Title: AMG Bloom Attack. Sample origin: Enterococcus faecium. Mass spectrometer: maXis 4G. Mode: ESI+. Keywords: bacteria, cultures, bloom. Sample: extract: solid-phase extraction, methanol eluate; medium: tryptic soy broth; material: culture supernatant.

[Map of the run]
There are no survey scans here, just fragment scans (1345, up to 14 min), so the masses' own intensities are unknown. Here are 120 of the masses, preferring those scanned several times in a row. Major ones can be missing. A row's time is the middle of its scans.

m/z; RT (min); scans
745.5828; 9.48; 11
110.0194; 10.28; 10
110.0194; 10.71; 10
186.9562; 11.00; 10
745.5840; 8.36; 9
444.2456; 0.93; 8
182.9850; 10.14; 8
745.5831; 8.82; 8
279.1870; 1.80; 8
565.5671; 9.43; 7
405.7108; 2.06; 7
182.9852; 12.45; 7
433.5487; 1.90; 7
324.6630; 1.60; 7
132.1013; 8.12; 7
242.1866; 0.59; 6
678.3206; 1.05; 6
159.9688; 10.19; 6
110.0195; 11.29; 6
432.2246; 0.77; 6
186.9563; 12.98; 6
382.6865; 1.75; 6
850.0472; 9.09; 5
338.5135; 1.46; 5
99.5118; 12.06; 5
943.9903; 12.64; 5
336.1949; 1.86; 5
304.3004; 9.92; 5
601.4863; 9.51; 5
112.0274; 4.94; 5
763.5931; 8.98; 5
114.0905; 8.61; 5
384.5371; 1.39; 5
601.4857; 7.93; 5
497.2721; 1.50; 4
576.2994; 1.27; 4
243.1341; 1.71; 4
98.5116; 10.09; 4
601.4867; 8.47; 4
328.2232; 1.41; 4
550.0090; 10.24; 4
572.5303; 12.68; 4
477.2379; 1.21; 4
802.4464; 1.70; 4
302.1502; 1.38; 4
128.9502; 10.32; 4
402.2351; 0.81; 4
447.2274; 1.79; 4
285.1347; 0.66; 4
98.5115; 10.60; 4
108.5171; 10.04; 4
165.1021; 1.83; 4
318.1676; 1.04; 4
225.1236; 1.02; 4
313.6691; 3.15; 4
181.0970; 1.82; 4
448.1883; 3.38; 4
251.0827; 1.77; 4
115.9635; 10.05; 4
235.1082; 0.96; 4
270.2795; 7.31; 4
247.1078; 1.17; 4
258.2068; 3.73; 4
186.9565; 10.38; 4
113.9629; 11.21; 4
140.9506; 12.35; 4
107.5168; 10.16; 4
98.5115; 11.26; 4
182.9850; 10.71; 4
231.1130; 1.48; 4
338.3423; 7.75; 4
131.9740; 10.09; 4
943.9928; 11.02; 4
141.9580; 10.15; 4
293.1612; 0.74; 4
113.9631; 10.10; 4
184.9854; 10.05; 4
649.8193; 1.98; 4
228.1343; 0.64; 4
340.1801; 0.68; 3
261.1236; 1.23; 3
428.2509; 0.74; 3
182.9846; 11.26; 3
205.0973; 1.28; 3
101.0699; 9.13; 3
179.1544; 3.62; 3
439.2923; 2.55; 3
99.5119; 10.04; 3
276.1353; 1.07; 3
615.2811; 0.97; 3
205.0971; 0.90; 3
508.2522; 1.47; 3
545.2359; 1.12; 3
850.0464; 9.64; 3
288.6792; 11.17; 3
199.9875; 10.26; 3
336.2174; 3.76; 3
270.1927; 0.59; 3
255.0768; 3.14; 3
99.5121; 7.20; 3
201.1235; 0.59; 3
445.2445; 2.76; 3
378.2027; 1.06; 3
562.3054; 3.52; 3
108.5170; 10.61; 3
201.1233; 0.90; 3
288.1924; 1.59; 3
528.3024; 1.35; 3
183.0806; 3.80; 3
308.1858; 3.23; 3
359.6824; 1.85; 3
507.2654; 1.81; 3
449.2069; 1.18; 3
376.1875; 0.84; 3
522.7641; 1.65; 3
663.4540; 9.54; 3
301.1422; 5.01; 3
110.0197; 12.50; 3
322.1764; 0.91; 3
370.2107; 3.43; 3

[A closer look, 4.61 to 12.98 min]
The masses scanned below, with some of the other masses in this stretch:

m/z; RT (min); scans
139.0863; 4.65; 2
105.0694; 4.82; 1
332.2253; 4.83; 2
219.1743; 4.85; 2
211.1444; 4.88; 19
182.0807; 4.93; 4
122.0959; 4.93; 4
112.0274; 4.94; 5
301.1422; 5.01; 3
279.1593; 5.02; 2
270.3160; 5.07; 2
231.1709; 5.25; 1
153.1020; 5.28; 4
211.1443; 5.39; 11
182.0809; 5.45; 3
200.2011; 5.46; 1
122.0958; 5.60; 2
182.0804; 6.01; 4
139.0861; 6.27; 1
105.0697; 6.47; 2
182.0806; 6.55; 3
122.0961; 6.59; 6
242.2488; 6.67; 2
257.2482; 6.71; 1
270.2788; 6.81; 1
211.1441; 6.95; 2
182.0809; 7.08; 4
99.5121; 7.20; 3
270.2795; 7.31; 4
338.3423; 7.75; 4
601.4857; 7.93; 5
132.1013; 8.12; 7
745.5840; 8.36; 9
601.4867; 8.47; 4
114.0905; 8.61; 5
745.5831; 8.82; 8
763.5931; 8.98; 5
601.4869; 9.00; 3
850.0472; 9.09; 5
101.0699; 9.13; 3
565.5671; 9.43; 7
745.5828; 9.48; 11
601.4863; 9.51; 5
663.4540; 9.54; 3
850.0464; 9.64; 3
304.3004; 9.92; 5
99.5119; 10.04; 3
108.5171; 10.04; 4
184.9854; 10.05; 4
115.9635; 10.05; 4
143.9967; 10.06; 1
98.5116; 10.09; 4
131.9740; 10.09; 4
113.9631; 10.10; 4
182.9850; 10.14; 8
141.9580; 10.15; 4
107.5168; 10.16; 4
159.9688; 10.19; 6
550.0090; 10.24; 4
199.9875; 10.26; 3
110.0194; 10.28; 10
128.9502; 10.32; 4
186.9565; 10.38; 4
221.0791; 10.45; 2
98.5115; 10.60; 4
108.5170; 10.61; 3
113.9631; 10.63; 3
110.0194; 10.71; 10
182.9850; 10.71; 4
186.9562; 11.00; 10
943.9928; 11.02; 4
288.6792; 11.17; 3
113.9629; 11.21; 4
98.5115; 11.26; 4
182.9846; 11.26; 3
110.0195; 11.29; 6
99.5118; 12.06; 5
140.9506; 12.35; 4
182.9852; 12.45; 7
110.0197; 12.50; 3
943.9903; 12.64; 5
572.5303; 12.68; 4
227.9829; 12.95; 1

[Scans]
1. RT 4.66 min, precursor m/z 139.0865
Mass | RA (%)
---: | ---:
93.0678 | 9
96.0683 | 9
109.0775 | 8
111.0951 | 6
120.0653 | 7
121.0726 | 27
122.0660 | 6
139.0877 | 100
The ion is C7H11N2O+. A better scan would help confirm this.

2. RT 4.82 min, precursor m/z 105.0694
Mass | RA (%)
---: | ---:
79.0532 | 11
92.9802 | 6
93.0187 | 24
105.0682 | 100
The ion is C8H9+. A better scan would help confirm this.

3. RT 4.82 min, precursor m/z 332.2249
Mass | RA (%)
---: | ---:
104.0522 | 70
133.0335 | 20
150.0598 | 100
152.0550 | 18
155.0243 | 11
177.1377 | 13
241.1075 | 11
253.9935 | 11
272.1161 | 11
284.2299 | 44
Likely formula C17H33NO3S ([M+H]+, ion C17H34NO3S+).

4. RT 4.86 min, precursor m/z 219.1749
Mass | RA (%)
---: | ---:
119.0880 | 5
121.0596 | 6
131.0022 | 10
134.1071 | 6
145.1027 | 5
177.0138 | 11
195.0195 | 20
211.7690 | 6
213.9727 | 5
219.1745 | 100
Tentative composition C15H23O+. A better scan would help confirm this.

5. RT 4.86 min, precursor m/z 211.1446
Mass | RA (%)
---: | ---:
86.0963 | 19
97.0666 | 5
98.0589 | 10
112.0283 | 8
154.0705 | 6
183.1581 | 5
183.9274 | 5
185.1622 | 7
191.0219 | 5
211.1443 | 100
The ion is C11H19N2O2+.

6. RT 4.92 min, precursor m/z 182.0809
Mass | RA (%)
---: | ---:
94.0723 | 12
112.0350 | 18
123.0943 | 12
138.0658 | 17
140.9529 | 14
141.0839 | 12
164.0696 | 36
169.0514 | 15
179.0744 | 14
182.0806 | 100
Likely formula C9H11NO3 ([M+H]+, ion C9H12NO3+).

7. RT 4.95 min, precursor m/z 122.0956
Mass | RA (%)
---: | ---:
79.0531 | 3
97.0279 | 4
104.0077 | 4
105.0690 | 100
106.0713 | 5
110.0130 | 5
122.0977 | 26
Mass differences fit NH3 to 105.0690. Low-mass fragments fit 105.0690 C8H9+. No formula scored well. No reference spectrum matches.

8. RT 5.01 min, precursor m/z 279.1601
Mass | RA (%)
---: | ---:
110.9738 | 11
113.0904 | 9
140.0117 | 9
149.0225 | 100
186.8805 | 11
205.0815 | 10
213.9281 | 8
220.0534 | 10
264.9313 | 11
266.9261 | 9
Likely formula C16H22O4 ([M+H]+, ion C16H23O4+). Class: Benzene and substituted derivatives.
Candidates for C16H22O4 [M+H]+, with the chance of each: 43% Dibutyl phthalate, CCCCOC(=O)c1ccccc1C(=O)OCCCC; 57% other
Peak formulas, by exact mass: m/z 149.0225 C8H5O3+

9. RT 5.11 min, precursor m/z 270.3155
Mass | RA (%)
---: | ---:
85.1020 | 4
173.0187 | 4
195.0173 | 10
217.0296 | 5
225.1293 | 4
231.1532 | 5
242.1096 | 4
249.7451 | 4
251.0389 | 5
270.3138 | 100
Tentative composition C18H40N+.

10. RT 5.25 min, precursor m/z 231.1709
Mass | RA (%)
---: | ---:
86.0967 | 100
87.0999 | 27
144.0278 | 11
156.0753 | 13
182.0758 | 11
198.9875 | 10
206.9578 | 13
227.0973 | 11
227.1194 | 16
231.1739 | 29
The ion is C11H23N2O3+. A better scan would help confirm this.

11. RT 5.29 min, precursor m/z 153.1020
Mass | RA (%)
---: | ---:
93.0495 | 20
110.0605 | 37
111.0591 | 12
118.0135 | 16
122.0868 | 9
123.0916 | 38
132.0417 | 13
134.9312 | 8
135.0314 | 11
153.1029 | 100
Tentative composition C8H13N2O+.

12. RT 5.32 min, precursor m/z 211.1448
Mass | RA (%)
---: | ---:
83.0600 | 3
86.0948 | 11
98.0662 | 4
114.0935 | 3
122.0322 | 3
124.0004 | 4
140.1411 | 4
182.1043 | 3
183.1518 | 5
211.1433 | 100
The ion is C11H19N2O2+. A better scan would help confirm this.

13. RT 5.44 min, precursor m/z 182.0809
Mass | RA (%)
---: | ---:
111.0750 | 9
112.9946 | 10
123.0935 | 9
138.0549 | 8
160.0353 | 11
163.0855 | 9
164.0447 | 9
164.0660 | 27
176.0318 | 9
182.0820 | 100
Tentative composition C9H12NO3+. A better scan would help confirm this.

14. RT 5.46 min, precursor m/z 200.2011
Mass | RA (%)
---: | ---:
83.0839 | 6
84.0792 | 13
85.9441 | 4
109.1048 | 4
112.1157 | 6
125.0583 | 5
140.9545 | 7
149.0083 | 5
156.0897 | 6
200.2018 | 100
Tentative composition C12H26NO+.

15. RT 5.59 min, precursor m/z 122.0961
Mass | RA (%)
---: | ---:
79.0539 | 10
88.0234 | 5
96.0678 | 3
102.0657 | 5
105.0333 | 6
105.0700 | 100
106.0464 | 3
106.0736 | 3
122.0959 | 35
The ion is C8H12N+. A better scan would help confirm this.
Peak formulas, by exact mass: m/z 122.0959 C8H12N+ (precursor); m/z 105.0700 C8H9+; m/z 79.0539 C6H7+

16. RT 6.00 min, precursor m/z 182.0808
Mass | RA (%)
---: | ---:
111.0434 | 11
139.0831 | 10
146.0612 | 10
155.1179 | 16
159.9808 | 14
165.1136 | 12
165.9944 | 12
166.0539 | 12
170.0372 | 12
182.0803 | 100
Tentative composition C9H12NO3+. A better scan would help confirm this.

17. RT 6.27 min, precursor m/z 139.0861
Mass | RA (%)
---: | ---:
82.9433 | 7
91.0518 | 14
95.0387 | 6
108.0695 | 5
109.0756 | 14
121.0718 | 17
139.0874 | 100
Tentative composition C7H11N2O+. A better scan would help confirm this.

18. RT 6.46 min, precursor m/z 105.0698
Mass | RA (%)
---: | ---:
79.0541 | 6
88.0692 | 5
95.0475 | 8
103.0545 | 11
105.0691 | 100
The ion is C8H9+.

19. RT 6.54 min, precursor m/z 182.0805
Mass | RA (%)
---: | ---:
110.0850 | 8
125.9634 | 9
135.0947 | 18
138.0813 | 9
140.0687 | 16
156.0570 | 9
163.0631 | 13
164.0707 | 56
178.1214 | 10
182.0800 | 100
Tentative composition C9H12NO3+. A better scan would help confirm this.

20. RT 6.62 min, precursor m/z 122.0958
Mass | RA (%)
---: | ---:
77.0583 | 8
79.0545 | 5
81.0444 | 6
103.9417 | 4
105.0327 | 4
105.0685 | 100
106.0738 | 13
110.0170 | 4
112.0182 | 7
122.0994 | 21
The ion is C8H12N+. A better scan would help confirm this.

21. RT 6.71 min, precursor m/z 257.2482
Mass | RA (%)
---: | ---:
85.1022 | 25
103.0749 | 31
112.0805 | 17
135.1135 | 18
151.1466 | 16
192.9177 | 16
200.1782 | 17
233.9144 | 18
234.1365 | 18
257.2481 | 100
Tentative composition C16H33O2+. Some main peaks are unassigned, so the spectrum may be mixed.

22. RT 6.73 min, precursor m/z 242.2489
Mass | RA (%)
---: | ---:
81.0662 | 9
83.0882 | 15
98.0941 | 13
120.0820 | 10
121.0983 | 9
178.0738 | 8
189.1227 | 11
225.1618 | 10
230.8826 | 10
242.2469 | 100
Tentative composition C15H32NO+. A better scan would help confirm this.

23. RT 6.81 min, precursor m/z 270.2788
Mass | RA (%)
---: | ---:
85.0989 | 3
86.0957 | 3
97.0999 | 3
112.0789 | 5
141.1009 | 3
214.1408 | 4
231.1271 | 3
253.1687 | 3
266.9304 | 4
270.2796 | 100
Tentative composition C17H36NO+.

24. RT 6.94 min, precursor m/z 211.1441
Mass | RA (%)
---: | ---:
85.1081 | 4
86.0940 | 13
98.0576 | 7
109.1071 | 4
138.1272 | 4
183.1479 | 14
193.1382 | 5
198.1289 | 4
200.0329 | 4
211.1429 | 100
The ion is C11H19N2O2+.

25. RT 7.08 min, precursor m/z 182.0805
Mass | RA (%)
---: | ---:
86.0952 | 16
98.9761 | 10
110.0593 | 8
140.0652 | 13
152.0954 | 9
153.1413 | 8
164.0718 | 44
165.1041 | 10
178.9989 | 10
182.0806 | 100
The ion is C9H12NO3+. A better scan would help confirm this.

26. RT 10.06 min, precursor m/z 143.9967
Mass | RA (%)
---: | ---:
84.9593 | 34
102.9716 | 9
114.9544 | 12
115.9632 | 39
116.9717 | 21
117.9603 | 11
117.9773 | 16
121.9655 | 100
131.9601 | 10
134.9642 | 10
Reads as inorganic or metal-containing ion.

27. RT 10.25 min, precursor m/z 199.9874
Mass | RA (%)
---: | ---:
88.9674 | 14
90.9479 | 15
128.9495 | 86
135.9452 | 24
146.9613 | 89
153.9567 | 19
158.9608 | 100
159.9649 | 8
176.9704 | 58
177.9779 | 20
Reads as inorganic or metal-containing ion.

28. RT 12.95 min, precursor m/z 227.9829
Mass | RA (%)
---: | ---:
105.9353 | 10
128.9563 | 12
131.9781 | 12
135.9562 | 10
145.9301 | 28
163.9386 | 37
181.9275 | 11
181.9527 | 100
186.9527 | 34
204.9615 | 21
Reads as inorganic or metal-containing ion.

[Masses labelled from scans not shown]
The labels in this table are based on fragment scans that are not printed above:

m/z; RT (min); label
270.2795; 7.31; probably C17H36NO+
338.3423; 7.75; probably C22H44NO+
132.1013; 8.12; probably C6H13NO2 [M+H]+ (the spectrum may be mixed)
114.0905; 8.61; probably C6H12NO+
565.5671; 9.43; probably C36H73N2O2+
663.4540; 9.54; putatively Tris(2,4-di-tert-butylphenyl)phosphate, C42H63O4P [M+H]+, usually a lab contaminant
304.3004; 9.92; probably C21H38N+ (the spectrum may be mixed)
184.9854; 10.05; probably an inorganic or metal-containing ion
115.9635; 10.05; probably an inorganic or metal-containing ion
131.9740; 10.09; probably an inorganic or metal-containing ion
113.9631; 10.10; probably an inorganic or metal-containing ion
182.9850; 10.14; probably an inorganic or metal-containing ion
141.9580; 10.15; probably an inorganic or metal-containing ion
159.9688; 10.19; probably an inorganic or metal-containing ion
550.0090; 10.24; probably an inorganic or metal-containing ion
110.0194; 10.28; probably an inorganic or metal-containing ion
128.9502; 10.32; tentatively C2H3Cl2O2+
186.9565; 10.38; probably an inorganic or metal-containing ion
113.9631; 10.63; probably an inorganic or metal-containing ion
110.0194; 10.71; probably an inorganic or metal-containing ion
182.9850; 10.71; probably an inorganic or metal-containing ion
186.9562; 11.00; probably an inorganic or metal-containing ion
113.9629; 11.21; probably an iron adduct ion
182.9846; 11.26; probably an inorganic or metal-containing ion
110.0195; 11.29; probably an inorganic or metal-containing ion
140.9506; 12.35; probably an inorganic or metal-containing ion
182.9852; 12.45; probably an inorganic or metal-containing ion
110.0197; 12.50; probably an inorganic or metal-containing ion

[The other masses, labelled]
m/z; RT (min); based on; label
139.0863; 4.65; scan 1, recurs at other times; probably C7H11N2O+ (perhaps background, or a peak's tail)
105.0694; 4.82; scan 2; probably C8H9+
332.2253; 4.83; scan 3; probably C17H33NO3S [M+H]+
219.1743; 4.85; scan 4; tentatively C15H23O+
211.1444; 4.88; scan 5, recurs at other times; probably C11H19N2O2+ (perhaps background, or a peak's tail)
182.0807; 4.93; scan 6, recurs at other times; probably C9H11NO3 [M+H]+ (perhaps background, or a peak's tail)
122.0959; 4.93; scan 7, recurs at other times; unlabelled (perhaps background, or a peak's tail)
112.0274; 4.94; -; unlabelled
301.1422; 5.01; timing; probably [M+Na]+ of the molecule that gives 279.1593 (C16H22O4)
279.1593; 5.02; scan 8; probably C16H22O4 [M+H]+
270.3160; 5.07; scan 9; tentatively C18H40N+
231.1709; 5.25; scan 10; probably C11H23N2O3+
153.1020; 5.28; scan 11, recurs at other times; tentatively C8H13N2O+ (perhaps background, or a peak's tail)
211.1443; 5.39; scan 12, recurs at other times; probably C11H19N2O2+ (perhaps background, or a peak's tail)
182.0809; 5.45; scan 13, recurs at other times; tentatively C9H12NO3+ (perhaps background, or a peak's tail)
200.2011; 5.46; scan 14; tentatively C12H26NO+
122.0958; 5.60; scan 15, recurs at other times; probably C8H12N+ (perhaps background, or a peak's tail)
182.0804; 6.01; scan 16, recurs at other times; tentatively C9H12NO3+ (perhaps background, or a peak's tail)
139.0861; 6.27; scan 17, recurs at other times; tentatively C7H11N2O+ (perhaps background, or a peak's tail)
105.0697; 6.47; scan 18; probably C8H9+
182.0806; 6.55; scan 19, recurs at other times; tentatively C9H12NO3+ (perhaps background, or a peak's tail)
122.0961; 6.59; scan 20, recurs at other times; probably C8H12N+ (perhaps background, or a peak's tail)
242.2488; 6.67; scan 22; tentatively C15H32NO+
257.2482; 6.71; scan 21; tentatively C16H33O2+ (the spectrum may be mixed)
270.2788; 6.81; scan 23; tentatively C17H36NO+
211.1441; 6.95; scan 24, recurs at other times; probably C11H19N2O2+ (perhaps background, or a peak's tail)
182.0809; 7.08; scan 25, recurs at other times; probably C9H12NO3+ (perhaps background, or a peak's tail)
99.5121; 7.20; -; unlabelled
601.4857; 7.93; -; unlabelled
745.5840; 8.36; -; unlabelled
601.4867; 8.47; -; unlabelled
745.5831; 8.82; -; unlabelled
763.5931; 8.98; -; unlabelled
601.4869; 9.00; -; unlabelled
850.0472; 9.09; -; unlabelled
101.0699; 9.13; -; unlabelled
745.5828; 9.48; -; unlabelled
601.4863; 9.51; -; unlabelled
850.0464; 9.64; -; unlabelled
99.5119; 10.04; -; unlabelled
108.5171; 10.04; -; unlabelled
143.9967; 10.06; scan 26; probably an inorganic or metal-containing ion
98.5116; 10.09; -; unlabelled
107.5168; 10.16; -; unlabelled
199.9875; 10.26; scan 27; probably an inorganic or metal-containing ion
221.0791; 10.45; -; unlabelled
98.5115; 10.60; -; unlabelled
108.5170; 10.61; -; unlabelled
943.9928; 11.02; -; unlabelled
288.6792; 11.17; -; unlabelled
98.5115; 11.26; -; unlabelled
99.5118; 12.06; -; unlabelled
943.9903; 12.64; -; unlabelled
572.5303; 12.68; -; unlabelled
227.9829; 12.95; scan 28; probably an inorganic or metal-containing ion

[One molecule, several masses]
- At 5.02 min, 2 masses probably come from one molecule, C16H22O4: 279.1593 [M+H]+ and 301.1422 [M+Na]+.